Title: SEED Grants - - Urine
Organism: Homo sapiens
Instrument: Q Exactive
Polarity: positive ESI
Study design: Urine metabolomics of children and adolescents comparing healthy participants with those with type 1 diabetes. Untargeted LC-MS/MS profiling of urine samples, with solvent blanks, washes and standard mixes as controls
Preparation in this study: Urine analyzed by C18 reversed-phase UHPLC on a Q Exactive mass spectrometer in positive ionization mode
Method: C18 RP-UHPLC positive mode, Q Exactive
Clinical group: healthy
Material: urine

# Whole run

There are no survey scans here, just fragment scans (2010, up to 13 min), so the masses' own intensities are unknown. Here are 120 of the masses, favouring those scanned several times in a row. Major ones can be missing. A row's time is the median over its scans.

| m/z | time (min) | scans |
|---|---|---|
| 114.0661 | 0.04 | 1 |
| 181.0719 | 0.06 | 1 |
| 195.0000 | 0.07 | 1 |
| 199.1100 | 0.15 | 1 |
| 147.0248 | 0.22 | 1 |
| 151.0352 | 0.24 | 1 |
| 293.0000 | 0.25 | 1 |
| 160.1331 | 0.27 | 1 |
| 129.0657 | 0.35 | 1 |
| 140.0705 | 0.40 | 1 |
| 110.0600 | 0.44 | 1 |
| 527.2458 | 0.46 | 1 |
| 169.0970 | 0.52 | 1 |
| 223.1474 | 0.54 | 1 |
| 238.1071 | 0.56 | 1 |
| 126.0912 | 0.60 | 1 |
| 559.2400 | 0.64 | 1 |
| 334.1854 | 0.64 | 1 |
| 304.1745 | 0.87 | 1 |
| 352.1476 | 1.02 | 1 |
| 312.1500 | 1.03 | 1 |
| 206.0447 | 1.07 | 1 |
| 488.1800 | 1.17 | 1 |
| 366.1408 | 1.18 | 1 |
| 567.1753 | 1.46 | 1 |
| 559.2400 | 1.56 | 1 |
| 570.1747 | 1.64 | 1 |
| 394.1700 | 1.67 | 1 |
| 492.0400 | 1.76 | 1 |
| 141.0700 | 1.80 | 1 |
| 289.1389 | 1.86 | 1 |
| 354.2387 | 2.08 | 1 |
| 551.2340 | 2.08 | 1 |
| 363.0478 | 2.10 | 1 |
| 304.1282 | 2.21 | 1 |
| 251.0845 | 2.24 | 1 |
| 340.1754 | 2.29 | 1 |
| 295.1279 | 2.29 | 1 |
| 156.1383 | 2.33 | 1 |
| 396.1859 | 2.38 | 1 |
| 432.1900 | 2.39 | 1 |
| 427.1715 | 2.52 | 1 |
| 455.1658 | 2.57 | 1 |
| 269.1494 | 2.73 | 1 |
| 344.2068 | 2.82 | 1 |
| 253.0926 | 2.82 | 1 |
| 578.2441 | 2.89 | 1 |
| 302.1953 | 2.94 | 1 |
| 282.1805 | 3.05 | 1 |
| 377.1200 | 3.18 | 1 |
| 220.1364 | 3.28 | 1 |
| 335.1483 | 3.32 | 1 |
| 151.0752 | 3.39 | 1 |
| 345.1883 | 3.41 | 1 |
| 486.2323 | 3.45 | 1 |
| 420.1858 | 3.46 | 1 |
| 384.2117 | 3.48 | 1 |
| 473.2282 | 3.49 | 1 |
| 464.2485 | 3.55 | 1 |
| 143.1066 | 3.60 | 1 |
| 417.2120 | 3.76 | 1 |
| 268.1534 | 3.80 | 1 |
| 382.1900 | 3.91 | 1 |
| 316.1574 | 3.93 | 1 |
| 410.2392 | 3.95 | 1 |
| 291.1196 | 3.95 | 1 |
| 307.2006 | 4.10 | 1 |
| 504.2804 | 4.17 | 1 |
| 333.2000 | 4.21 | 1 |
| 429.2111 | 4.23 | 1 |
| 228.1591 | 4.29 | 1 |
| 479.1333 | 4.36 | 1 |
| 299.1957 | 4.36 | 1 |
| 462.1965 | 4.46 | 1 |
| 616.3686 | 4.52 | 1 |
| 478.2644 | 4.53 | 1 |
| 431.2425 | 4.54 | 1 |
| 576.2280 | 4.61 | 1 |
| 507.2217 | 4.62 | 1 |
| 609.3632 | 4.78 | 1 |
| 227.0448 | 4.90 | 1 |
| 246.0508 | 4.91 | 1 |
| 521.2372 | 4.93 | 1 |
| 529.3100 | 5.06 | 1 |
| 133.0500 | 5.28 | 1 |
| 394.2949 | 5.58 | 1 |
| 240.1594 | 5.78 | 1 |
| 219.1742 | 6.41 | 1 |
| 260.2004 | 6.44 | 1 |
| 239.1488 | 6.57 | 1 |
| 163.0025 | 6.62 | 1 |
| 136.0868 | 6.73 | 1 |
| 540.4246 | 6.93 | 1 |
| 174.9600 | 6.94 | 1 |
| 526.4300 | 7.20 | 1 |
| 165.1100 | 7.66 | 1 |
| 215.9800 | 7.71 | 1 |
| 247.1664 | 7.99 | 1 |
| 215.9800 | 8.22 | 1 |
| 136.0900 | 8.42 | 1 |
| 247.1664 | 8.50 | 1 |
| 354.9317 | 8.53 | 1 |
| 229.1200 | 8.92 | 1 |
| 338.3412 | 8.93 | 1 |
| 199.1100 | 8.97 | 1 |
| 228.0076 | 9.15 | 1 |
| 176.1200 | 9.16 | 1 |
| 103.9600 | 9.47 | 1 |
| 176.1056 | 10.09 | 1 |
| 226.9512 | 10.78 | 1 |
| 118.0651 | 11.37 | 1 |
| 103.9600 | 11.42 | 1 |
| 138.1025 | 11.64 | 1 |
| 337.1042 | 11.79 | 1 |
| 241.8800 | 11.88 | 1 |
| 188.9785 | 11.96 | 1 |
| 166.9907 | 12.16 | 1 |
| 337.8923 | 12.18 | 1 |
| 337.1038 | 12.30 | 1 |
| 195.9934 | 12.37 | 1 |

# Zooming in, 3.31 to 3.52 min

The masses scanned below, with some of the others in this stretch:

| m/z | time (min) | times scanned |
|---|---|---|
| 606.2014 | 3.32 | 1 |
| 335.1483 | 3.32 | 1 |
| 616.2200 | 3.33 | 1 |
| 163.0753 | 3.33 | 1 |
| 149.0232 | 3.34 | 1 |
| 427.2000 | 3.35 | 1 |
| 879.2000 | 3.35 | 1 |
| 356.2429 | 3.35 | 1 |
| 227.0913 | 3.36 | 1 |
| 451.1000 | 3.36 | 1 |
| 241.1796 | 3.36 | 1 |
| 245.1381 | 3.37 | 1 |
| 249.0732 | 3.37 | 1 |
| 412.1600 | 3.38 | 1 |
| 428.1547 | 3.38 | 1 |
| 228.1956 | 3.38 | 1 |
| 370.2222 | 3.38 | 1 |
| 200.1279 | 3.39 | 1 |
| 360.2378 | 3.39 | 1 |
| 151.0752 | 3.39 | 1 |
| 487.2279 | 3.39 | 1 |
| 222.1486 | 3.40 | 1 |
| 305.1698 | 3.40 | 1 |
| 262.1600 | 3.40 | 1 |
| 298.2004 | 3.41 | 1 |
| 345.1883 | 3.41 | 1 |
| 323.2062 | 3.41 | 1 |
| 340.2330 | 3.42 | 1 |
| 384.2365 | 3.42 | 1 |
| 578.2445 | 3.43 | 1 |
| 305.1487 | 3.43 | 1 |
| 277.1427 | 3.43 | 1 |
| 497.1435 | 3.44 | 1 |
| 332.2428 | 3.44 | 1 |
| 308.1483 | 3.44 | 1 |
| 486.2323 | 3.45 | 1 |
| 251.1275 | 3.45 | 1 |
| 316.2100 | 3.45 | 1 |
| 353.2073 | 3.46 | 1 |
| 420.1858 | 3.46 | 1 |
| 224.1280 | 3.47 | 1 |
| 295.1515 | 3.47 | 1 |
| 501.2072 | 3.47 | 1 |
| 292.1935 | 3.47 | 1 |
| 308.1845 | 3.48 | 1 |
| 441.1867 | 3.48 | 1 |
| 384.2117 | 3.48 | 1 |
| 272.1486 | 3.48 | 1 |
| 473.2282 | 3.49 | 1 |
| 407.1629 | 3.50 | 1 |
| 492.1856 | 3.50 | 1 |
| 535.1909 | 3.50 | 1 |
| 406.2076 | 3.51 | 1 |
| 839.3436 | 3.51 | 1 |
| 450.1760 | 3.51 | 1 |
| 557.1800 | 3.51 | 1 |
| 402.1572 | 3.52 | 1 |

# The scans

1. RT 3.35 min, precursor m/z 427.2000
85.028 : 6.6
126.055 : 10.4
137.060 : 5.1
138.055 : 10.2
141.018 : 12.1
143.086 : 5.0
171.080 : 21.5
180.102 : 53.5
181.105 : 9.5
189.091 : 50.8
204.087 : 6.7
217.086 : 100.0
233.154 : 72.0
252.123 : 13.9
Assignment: Tentative formulas, best first: C19H31N4O5S+ 0.16. Fragments with one fitting formula: 143.086 C11H11+, 138.055 C7H8NO2+, 85.028 C4H5O2+.

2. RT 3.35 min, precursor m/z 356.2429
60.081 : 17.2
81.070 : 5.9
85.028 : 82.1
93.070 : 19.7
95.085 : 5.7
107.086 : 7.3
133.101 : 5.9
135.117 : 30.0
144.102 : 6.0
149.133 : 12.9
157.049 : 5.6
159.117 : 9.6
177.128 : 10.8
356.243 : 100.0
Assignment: acylcarnitine; CAR 12:2;O; C19H33NO5; [M+H]+.
Peaks:
- 356.243: C19H34NO5+ (precursor)
- 177.128: C12H17O+ (C7H17NO4 lost)
- 159.117: C12H15+
- 157.049: C7H9O4+ (C12H25NO lost)
- 149.133: C11H17+
- 144.102: C7H14NO2+
- 135.117: C10H15+
- 133.101: C10H13+
- 107.086: C8H11+
- 95.085: C7H11+
- 93.070: C7H9+
- 85.028: C4H5O2+
- 81.070: C6H9+
- 60.081: C3H10N+

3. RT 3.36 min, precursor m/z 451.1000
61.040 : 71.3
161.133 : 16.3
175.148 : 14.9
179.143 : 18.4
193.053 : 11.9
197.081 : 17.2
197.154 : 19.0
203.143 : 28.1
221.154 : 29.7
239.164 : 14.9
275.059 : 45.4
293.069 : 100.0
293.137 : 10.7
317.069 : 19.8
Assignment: Fragments with one fitting formula: 161.133 C12H17+.

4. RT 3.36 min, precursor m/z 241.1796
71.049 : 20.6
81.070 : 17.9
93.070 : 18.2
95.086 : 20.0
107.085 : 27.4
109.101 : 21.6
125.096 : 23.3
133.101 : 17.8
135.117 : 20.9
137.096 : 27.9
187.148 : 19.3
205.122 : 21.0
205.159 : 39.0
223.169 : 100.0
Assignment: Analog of FA 18:2;O; mass difference -56.0626, -C4H8. (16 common, 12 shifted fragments) Likely C14H24O3, observed as [M+H]+. The link is tentative.
Peaks:
- 223.169: C14H23O2+ (H2O lost)
- 205.159: C14H21O+ (2 H2O lost)
- 187.148: C14H19+ (3 H2O lost)
- 135.117: C10H15+ (C4H10O3 lost)
- 125.096: C8H13O+ (C6H12O2 lost)
- 109.101: C8H13+ (C6H12O3 lost)
- 107.085: C8H11+ (C6H14O3 lost)
- 95.086: C7H11+ (C7H14O3 lost)
- 93.070: C7H9+ (C7H16O3 lost)
- 81.070: C6H9+ (C8H16O3 lost)
- 71.049: C4H7O+ (C10H18O2 lost)

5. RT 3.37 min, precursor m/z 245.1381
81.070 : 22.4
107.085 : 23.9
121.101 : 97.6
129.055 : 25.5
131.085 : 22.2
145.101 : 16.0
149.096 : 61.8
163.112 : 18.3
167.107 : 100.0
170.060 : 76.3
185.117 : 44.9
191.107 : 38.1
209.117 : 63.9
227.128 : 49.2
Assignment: Ion C12H21O5+, likely [M+H]+ of C12H20O5; structure open. (p = 0.92).
Possible structures for C12H20O5 [M+H]+ (probability):
- 6-[5-(carboxymethyl)oxolan-2-yl]hexanoic acid, O=C(O)CCCCCC1CCC(CC(=O)O)O1, p=0.11
- not listed, p=0.89
Peaks:
- 227.128: C12H19O4+ (H2O lost)
- 209.117: C12H17O3+ (2 H2O lost)
- 191.107: C12H15O2+ (3 H2O lost)
- 185.117: C10H17O3+ (C2H4O2 lost)
- 167.107: C10H15O2+ (C2H6O3 lost)
- 163.112: C11H15O+
- 149.096: C10H13O+
- 145.101: C11H13+
- 131.085: C10H11+
- 129.055: C6H9O3+ (C6H12O2 lost)
- 121.101: C9H13+ (C3H8O5 lost)
- 107.085: C8H11+ (C4H10O5 lost)
- 81.070: C6H9+ (C6H12O5 lost)

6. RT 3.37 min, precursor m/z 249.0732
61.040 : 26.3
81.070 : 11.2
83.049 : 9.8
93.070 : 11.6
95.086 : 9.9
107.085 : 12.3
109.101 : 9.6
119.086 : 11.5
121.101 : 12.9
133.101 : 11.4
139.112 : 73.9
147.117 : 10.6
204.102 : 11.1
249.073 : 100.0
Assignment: Composition C11H14NaO5+; not identified further. Another ion of the same compound would help confirm this.

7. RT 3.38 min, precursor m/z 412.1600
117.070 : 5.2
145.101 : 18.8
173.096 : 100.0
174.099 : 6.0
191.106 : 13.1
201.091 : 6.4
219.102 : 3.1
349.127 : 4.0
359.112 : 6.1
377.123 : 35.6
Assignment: Best ion formula, uncertain: C19H26NO9+. (p = 0.61).
Peaks:
- 377.123: C19H21O8+ (H2O + NH3 lost)
- 359.112: C19H19O7+ (2 H2O + NH3 lost)
- 201.091: C13H13O2+
- 191.106: C12H15O2+
- 173.096: C12H13O+
- 145.101: C11H13+
- 117.070: C9H9+

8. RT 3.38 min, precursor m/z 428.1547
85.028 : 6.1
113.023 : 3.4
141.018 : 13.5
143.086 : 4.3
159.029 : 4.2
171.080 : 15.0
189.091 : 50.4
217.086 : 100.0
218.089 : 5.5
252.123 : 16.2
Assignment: Best ion formula, uncertain: C19H26NO10+. (p = 0.54).
Peaks:
- 252.123: C13H18NO4+ (C6H8O6 lost)
- 217.086: C13H13O3+
- 189.091: C12H13O2+
- 171.080: C12H11O+
- 159.029: C6H7O5+
- 143.086: C11H11+
- 141.018: C6H5O4+
- 85.028: C4H5O2+

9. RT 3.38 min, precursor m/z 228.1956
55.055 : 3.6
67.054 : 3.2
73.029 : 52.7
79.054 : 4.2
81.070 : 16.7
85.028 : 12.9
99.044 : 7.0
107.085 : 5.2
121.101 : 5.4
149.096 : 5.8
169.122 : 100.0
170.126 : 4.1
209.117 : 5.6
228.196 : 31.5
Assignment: Ion C13H26NO2+, likely [M]+ of C13H26NO2; structure open. (p = 0.93). Likely class: Organonitrogen compounds.
Peaks:
- 228.196: C13H26NO2+ (precursor)
- 169.122: C10H17O2+ (C3H9N lost)
- 121.101: C9H13+
- 107.085: C8H11+
- 99.044: C5H7O2+ (C8H19N lost)
- 85.028: C4H5O2+ (C9H21N lost)
- 81.070: C6H9+ (C7H17NO2 lost)
- 79.054: C6H7+
- 73.029: C3H5O2+ (C10H21N lost)

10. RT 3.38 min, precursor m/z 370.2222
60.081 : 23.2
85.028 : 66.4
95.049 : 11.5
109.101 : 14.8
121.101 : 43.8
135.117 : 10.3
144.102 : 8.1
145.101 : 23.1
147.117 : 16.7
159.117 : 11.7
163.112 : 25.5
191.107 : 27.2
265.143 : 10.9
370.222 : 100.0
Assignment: [M+H]+ of CAR 12:3;O2, C19H31NO6 (rule-based lipid annotation). The places of the oxygens and of any double bond are not determined.
Peaks:
- 370.222: C19H32NO6+ (precursor)
- 265.143: C15H21O4+ (C4H11NO2 lost)
- 191.107: C12H15O2+ (C7H17NO4 lost)
- 163.112: C11H15O+
- 159.117: C12H15+
- 147.117: C11H15+
- 145.101: C11H13+
- 144.102: C7H14NO2+
- 135.117: C10H15+
- 121.101: C9H13+
- 109.101: C8H13+
- 95.049: C6H7O+
- 85.028: C4H5O2+
- 60.081: C3H10N+

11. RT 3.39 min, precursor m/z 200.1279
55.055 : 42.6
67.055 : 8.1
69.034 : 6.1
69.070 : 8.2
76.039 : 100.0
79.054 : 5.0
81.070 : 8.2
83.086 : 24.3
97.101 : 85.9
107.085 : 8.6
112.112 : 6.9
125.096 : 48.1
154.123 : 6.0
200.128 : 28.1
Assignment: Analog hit: 3-hydroxynonanoyl glycine | CCCCCCC(O)CC(=O)NCC(=O)O | [M+H-H2O]+ | delta -14.0157 | -CH2. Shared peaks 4, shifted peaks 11. That gives C10H18NO3+. Treat the relationship as a lead only.
Peaks:
- 200.128: C10H18NO3+ (precursor)
- 154.123: C9H16NO+ (CH2O2 lost)
- 125.096: C8H13O+ (C2H5NO2 lost)
- 107.085: C8H11+ (C2H7NO3 lost)
- 97.101: C7H13+ (C3H5NO3 lost)
- 83.086: C6H11+ (C4H7NO3 lost)
- 81.070: C6H9+ (C4H9NO3 lost)
- 79.054: C6H7+ (C4H11NO3 lost)
- 76.039: C2H6NO2+ (C8H12O lost)
- 69.070: C5H9+ (C5H9NO3 lost)
- 69.034: C4H5O+ (C6H13NO2 lost)
- 67.055: C5H7+ (C5H11NO3 lost)
- 55.055: C4H7+ (C6H11NO3 lost)

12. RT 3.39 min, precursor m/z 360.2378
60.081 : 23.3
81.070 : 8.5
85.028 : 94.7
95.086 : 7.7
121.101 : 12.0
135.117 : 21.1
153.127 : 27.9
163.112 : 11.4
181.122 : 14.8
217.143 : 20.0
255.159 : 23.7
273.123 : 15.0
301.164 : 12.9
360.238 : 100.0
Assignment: Lipid: CAR 11:1;O2 (C18H33NO6, [M+H]+). Only the carbons, unsaturation and extra oxygens of the chain are known.
Peaks:
- 360.238: C18H34NO6+ (precursor)
- 301.164: C15H25O6+ (C3H9N lost)
- 255.159: C14H23O4+ (C4H11NO2 lost)
- 217.143: C11H21O4+ (C7H13NO2 lost)
- 181.122: C11H17O2+ (C7H17NO4 lost)
- 163.112: C11H15O+
- 153.127: C10H17O+
- 135.117: C10H15+
- 121.101: C9H13+
- 95.086: C7H11+
- 85.028: C4H5O2+
- 81.070: C6H9+
- 60.081: C3H10N+

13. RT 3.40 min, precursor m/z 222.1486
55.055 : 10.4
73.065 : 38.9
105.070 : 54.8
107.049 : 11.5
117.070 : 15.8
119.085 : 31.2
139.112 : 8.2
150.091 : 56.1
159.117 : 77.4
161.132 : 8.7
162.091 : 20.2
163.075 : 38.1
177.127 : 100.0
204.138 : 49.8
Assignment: Composition C13H20NO2+; not identified further. (p = 1.00).
Peaks:
- 204.138: C13H18NO+ (H2O lost)
- 177.127: C12H17O+ (CH3NO lost)
- 163.075: C10H11O2+ (C3H9N lost)
- 162.091: C10H12NO+ (C3H8O lost)
- 161.132: C12H17+ (CH3NO2 lost)
- 159.117: C12H15+ (CH5NO2 lost)
- 150.091: C9H12NO+ (C4H8O lost)
- 139.112: C9H15O+ (C4H5NO lost)
- 119.085: C9H11+ (C4H9NO2 lost)
- 117.070: C9H9+ (C4H11NO2 lost)
- 107.049: C7H7O+ (C6H13NO lost)
- 105.070: C8H9+ (C5H11NO2 lost)
- 73.065: C4H9O+ (C9H11NO lost)
- 55.055: C4H7+ (C9H13NO2 lost)

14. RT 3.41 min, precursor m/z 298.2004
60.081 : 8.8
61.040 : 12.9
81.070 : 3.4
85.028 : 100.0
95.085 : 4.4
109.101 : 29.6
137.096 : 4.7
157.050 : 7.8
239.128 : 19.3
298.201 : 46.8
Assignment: [M+H]+ of CAR 9:2, C16H27NO4 (rule-based lipid annotation).
Peaks:
- 298.201: C16H28NO4+ (precursor)
- 239.128: C13H19O4+ (C3H9N lost)
- 157.050: C7H9O4+ (C9H19N lost)
- 137.096: C9H13O+ (C7H15NO3 lost)
- 109.101: C8H13+ (C8H15NO4 lost)
- 95.085: C7H11+
- 85.028: C4H5O2+
- 60.081: C3H10N+

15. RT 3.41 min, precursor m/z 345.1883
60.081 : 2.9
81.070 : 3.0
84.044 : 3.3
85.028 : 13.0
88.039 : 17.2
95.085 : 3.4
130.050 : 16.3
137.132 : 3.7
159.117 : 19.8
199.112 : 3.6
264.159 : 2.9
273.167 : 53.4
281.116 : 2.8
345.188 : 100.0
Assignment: Ion C15H30NaO7+, likely [M+Na]+ of C15H30O7; structure open. (p = 0.92). Likely class: Organooxygen compounds. Another ion of the same compound would help confirm this.
Peaks:
- 345.188: C15H30NaO7+ (precursor)
- 273.167: C12H26NaO5+ (C3H4O2 lost)
- 159.117: C12H15+
- 137.132: C10H17+
- 95.085: C7H11+
- 85.028: C4H5O2+
- 81.070: C6H9+

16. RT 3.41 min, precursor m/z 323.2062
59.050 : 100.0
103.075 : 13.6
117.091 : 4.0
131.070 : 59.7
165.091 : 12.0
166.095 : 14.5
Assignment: Comes out with scan 15, and together they fit one molecule, C15H30O7, as [M+Na]+ there and [M+H]+ here. So this ion is probably C15H31O7+.
Possible structures for C15H30O7 [M+H]+ (probability):
- CC(O)COC(C)COC(C)COC(C)COC(C)C(=O)O (in silico), p=0.16
- CC(O)COC(C)COC(C)COC(C)COCCC(=O)O, p=0.03
- not listed, p=0.81
Peaks:
- 165.091: C10H13O2+
- 131.070: C6H11O3+ (C9H20O4 lost)
- 103.075: C5H11O2+
- 59.050: C3H7O+

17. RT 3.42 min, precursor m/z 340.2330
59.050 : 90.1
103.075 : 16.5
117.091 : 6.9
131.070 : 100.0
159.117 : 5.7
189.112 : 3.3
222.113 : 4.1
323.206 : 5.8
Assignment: Elutes with scan 15, and the two masses fit one molecule, C15H30O7, as [M+Na]+ there and [M+NH4]+ here. So this ion is probably C15H34NO7+.
Possible structures for C15H30O7 [M+NH4]+ (probability):
- CC(O)COC(C)COC(C)COC(C)COC(C)C(=O)O (in silico), p=0.17
- not listed, p=0.83
Peaks:
- 323.206: C15H31O7+ (NH3 lost)
- 159.117: C12H15+
- 131.070: C6H11O3+
- 117.091: C6H13O2+
- 103.075: C5H11O2+
- 59.050: C3H7O+

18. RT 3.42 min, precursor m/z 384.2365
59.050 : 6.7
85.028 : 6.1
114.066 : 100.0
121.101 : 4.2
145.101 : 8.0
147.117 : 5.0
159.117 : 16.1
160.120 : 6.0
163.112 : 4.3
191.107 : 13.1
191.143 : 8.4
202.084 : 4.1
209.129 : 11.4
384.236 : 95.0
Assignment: Best ion formula, uncertain: C18H35NNaO6+. Another ion of the same compound would help confirm this.

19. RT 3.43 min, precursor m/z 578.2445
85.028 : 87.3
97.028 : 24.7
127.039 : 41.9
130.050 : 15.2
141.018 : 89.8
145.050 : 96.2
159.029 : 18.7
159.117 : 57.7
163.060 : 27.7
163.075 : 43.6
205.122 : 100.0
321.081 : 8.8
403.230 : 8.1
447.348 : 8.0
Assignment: Tentative formulas, best first: C25H40NO14+ 0.82; C26H44NO9S2+ 0.15. Top candidate: [M+NH4]+ of C25H36O14. If C25H40NO14+: fragment formulas: 403.230 C20H35O8+, 321.081 C12H17O10+, 205.122 C13H17O2+, 163.075 C10H11O2+, 163.060 C6H11O5+, 159.117 C12H15+, 159.029 C6H7O5+, 145.050 C6H9O4+, 141.018 C6H5O4+, 127.039 C6H7O3+, 97.028 C5H5O2+, 85.028 C4H5O2+.

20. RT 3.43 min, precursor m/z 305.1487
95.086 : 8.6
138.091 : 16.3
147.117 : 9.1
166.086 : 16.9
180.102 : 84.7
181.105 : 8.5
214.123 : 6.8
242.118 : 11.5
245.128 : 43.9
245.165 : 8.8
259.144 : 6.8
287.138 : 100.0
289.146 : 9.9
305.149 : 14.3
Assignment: Ion C16H21N2O4+, likely [M+H]+ of C16H20N2O4; structure open. (p = 0.93).
Peaks:
- 305.149: C16H21N2O4+ (precursor)
- 287.138: C16H19N2O3+ (H2O lost)
- 259.144: C15H19N2O2+ (CH2O2 lost)
- 245.128: C14H17N2O2+ (C2H4O2 lost)
- 242.118: C15H16NO2+ (CH5NO2 lost)
- 214.123: C14H16NO+ (C2H5NO3 lost)
- 180.102: C10H14NO2+ (C6H7NO2 lost)
- 166.086: C9H12NO2+ (C7H9NO2 lost)
- 147.117: C11H15+ (C5H6N2O4 lost)
- 138.091: C8H12NO+ (C8H9NO3 lost)
- 95.086: C7H11+

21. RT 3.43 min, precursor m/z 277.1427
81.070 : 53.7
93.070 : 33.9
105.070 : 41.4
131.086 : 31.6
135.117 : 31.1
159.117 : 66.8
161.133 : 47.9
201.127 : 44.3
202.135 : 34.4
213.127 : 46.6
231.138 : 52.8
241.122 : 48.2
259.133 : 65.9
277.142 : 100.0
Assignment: Best ion formula, uncertain: C16H21O4+. (p = 0.90).
Peaks:
- 277.142: C16H21O4+ (precursor)
- 259.133: C16H19O3+ (H2O lost)
- 241.122: C16H17O2+ (2 H2O lost)
- 231.138: C15H19O2+ (CH2O2 lost)
- 213.127: C15H17O+ (CH2O2 + H2O lost)
- 202.135: C14H18O+•
- 201.127: C14H17O+ (C2H4O3 lost)
- 161.133: C12H17+ (C4H4O4 lost)
- 159.117: C12H15+ (C4H6O4 lost)
- 135.117: C10H15+ (C6H6O4 lost)
- 131.086: C10H11+ (C6H10O4 lost)
- 105.070: C8H9+ (C8H12O4 lost)
- 93.070: C7H9+ (C9H12O4 lost)
- 81.070: C6H9+ (C10H12O4 lost)

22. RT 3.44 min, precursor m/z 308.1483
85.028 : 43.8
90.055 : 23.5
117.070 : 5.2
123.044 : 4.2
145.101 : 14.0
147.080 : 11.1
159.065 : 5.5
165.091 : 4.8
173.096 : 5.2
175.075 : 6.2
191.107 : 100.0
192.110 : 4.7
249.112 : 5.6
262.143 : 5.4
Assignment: Composition C16H22NO5+; not identified further. (p = 0.99). Likely class: Carboxylic acids and derivatives.
Peaks:
- 262.143: C15H20NO3+ (CH2O2 lost)
- 249.112: C14H17O4+ (C2H5NO lost)
- 191.107: C12H15O2+ (C4H7NO3 lost)
- 175.075: C11H11O2+ (C5H11NO3 lost)
- 173.096: C12H13O+ (C4H9NO4 lost)
- 165.091: C10H13O2+ (C6H9NO3 lost)
- 159.065: C7H11O4+ (C9H11NO lost)
- 147.080: C10H11O+ (C6H11NO4 lost)
- 145.101: C11H13+ (C5H9NO5 lost)
- 123.044: C7H7O2+ (C9H15NO3 lost)
- 117.070: C9H9+ (C7H13NO5 lost)
- 90.055: C3H8NO2+
- 85.028: C4H5O2+

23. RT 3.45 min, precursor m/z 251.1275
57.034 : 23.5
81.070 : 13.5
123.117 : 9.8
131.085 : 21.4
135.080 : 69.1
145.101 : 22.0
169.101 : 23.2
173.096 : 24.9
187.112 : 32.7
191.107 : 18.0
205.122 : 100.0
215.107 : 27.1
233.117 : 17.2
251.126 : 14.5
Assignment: Composition C14H19O4+; not identified further. (p = 1.00).
Peaks:
- 251.126: C14H19O4+ (precursor)
- 233.117: C14H17O3+ (H2O lost)
- 215.107: C14H15O2+ (2 H2O lost)
- 205.122: C13H17O2+ (CH2O2 lost)
- 191.107: C12H15O2+ (C2H4O2 lost)
- 187.112: C13H15O+ (CH2O2 + H2O lost)
- 173.096: C12H13O+ (C2H6O3 lost)
- 169.101: C13H13+
- 145.101: C11H13+ (C3H6O4 lost)
- 135.080: C9H11O+ (C5H8O3 lost)
- 131.085: C10H11+ (C4H8O4 lost)
- 123.117: C9H15+ (C5H4O4 lost)
- 81.070: C6H9+ (C8H10O4 lost)
- 57.034: C3H5O+ (C11H14O3 lost)

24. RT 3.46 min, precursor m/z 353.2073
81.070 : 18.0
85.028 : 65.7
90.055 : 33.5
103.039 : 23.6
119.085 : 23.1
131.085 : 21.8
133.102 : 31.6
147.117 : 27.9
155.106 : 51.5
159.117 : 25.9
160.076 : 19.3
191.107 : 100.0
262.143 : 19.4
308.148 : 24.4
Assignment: Tentative formulas, best first: C18H29N2O5+ 0.86. Top candidate: [M+H]+ of C18H28N2O5. If C18H29N2O5+: assigned product ions: 308.148 C16H22NO5+, 262.143 C15H20NO3+, 191.107 C12H15O2+, 160.076 C10H10NO+, 159.117 C12H15+, 155.106 C9H15O2+, 147.117 C11H15+, 133.102 C10H13+, 131.085 C10H11+, 119.085 C9H11+, 103.039 C4H7O3+, 90.055 C3H8NO2+, 85.028 C4H5O2+, 81.070 C6H9+.

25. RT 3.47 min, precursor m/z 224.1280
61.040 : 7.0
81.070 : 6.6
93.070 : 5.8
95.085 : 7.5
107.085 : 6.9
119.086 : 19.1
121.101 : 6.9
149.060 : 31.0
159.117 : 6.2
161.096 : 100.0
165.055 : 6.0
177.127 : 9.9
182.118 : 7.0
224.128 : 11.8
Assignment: Ion C12H18NO3+, likely [M+NH4]+ of C12H14O3; structure open. (p = 0.92).
Possible structures for C12H14O3 [M+NH4]+ (probability):
- 2-[4-(3-oxobutyl)phenyl]acetic acid, CC(=O)CCc1ccc(CC(=O)O)cc1, p=0.16
- 2-(2-ethyl-2,3-dihydro-1-benzofuran-5-yl)acetic acid, CCC1Cc2cc(CC(=O)O)ccc2O1, p=0.07
- 2-[4-(2-oxopropyl)phenyl]propanoic acid, CC(=O)Cc1ccc(C(C)C(=O)O)cc1, p=0.04
- not listed, p=0.73
Peaks:
- 224.128: C12H18NO3+ (precursor)
- 182.118: C10H16NO2+ (C2H2O lost)
- 165.055: C9H9O3+ (C3H9N lost)
- 161.096: C11H13O+ (CH5NO2 lost)
- 149.060: C9H9O2+ (C3H9NO lost)
- 121.101: C9H13+ (C3H5NO3 lost)
- 119.086: C9H11+ (C3H7NO3 lost)
- 107.085: C8H11+ (C4H7NO3 lost)
- 95.085: C7H11+ (C5H7NO3 lost)
- 93.070: C7H9+ (C5H9NO3 lost)
- 81.070: C6H9+ (C6H9NO3 lost)

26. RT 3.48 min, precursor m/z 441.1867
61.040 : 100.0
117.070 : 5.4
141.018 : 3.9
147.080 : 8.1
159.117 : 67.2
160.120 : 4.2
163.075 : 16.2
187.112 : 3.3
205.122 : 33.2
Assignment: Tentative formulas, best first: C20H29N2O9+ 0.42. Fragments with one fitting formula: 159.117 C12H15+, 117.070 C9H9+.

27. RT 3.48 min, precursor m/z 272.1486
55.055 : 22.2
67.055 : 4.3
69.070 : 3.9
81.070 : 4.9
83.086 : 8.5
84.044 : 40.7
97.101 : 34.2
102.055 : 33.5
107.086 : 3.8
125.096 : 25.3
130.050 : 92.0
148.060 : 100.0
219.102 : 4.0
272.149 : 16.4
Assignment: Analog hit: 3-hydroxylauroyl glutamic acid | CCCCCCCCCC(O)CC(=O)NC(CCC(=O)O)C(=O)O | [M+H-H2O]+ | delta -56.0626 | -C4H8. (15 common, 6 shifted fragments) That gives C13H22NO5+. Treat the relationship as a lead only.
Peaks:
- 272.149: C13H22NO5+ (precursor)
- 148.060: C5H10NO4+ (C8H12O lost)
- 130.050: C5H8NO3+ (C8H14O2 lost)
- 125.096: C8H13O+ (C5H9NO4 lost)
- 107.086: C8H11+ (C5H11NO5 lost)
- 102.055: C4H8NO2+ (C9H14O3 lost)
- 97.101: C7H13+ (C6H9NO5 lost)
- 84.044: C4H6NO+ (C9H16O4 lost)
- 83.086: C6H11+ (C7H11NO5 lost)
- 81.070: C6H9+ (C7H13NO5 lost)
- 69.070: C5H9+
- 67.055: C5H7+
- 55.055: C4H7+

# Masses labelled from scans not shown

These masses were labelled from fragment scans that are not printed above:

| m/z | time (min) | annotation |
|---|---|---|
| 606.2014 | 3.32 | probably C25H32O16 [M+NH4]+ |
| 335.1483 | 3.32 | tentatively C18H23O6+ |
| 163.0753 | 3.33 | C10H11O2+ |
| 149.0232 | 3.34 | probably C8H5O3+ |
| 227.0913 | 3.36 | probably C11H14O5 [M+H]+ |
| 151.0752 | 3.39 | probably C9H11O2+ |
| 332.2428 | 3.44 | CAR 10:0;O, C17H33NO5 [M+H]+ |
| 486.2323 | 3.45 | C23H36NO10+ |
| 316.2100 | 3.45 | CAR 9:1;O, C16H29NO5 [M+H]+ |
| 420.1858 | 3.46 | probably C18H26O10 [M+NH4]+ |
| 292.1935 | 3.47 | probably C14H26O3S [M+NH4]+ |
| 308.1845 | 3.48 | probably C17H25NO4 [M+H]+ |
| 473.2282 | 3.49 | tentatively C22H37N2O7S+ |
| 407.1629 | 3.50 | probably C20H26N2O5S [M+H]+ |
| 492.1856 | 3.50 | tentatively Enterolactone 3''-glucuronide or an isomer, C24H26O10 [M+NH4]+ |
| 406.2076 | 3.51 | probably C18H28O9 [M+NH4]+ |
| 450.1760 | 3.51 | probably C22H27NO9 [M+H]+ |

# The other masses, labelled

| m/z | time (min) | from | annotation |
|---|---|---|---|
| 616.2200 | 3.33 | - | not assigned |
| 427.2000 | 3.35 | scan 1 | not assigned |
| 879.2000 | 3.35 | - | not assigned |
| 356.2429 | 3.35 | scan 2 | CAR 12:2;O, C19H33NO5 [M+H]+ |
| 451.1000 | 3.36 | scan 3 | not assigned |
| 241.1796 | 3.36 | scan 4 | probably C14H24O3 [M+H]+ |
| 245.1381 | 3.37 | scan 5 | probably C12H20O5 [M+H]+ |
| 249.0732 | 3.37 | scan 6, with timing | probably [M+Na]+ of the molecule that gives 227.0913 (C11H14O5) |
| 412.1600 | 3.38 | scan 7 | tentatively C19H26NO9+ |
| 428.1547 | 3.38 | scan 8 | tentatively C19H26NO10+ |
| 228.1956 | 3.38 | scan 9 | probably C13H26NO2 [M]+ |
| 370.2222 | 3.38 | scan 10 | CAR 12:3;O2, C19H31NO6 [M+H]+ |
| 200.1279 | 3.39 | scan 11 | C10H18NO3+ |
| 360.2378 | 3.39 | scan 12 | CAR 11:1;O2, C18H33NO6 [M+H]+ |
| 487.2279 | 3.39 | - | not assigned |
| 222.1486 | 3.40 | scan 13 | C13H20NO2+ |
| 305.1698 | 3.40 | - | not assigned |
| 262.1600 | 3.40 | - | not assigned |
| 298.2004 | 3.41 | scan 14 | CAR 9:2, C16H27NO4 [M+H]+ |
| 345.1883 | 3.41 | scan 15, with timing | probably [M+Na]+ of the molecule that gives 323.2062 (C15H30O7) |
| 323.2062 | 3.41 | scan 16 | probably C15H30O7 [M+H]+ |
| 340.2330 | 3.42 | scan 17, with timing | probably [M+NH4]+ of the molecule that gives 323.2062 (C15H30O7) |
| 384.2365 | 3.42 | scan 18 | tentatively C18H35NNaO6+ |
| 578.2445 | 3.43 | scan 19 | not assigned |
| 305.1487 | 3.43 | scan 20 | probably C16H20N2O4 [M+H]+ |
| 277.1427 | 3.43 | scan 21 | tentatively C16H21O4+ |
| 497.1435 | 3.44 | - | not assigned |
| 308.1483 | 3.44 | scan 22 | C16H22NO5+ |
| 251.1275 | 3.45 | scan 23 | C14H19O4+ |
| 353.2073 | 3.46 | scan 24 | not assigned |
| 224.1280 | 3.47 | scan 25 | probably C12H14O3 [M+NH4]+ |
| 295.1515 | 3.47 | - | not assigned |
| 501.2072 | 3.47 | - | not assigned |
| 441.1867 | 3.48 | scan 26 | not assigned |
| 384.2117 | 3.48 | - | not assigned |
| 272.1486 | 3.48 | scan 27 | C13H22NO5+ |
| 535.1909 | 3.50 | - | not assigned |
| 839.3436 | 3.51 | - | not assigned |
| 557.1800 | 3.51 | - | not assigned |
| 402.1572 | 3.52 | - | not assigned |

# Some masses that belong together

- At 3.36 min, 2 masses probably come from one molecule, C11H14O5: 227.0913 [M+H]+ and 249.0732 [M+Na]+.
- At 3.41 min, 3 masses probably come from one molecule, C15H30O7: 323.2062 [M+H]+, 345.1883 [M+Na]+ and 340.2330 [M+NH4]+.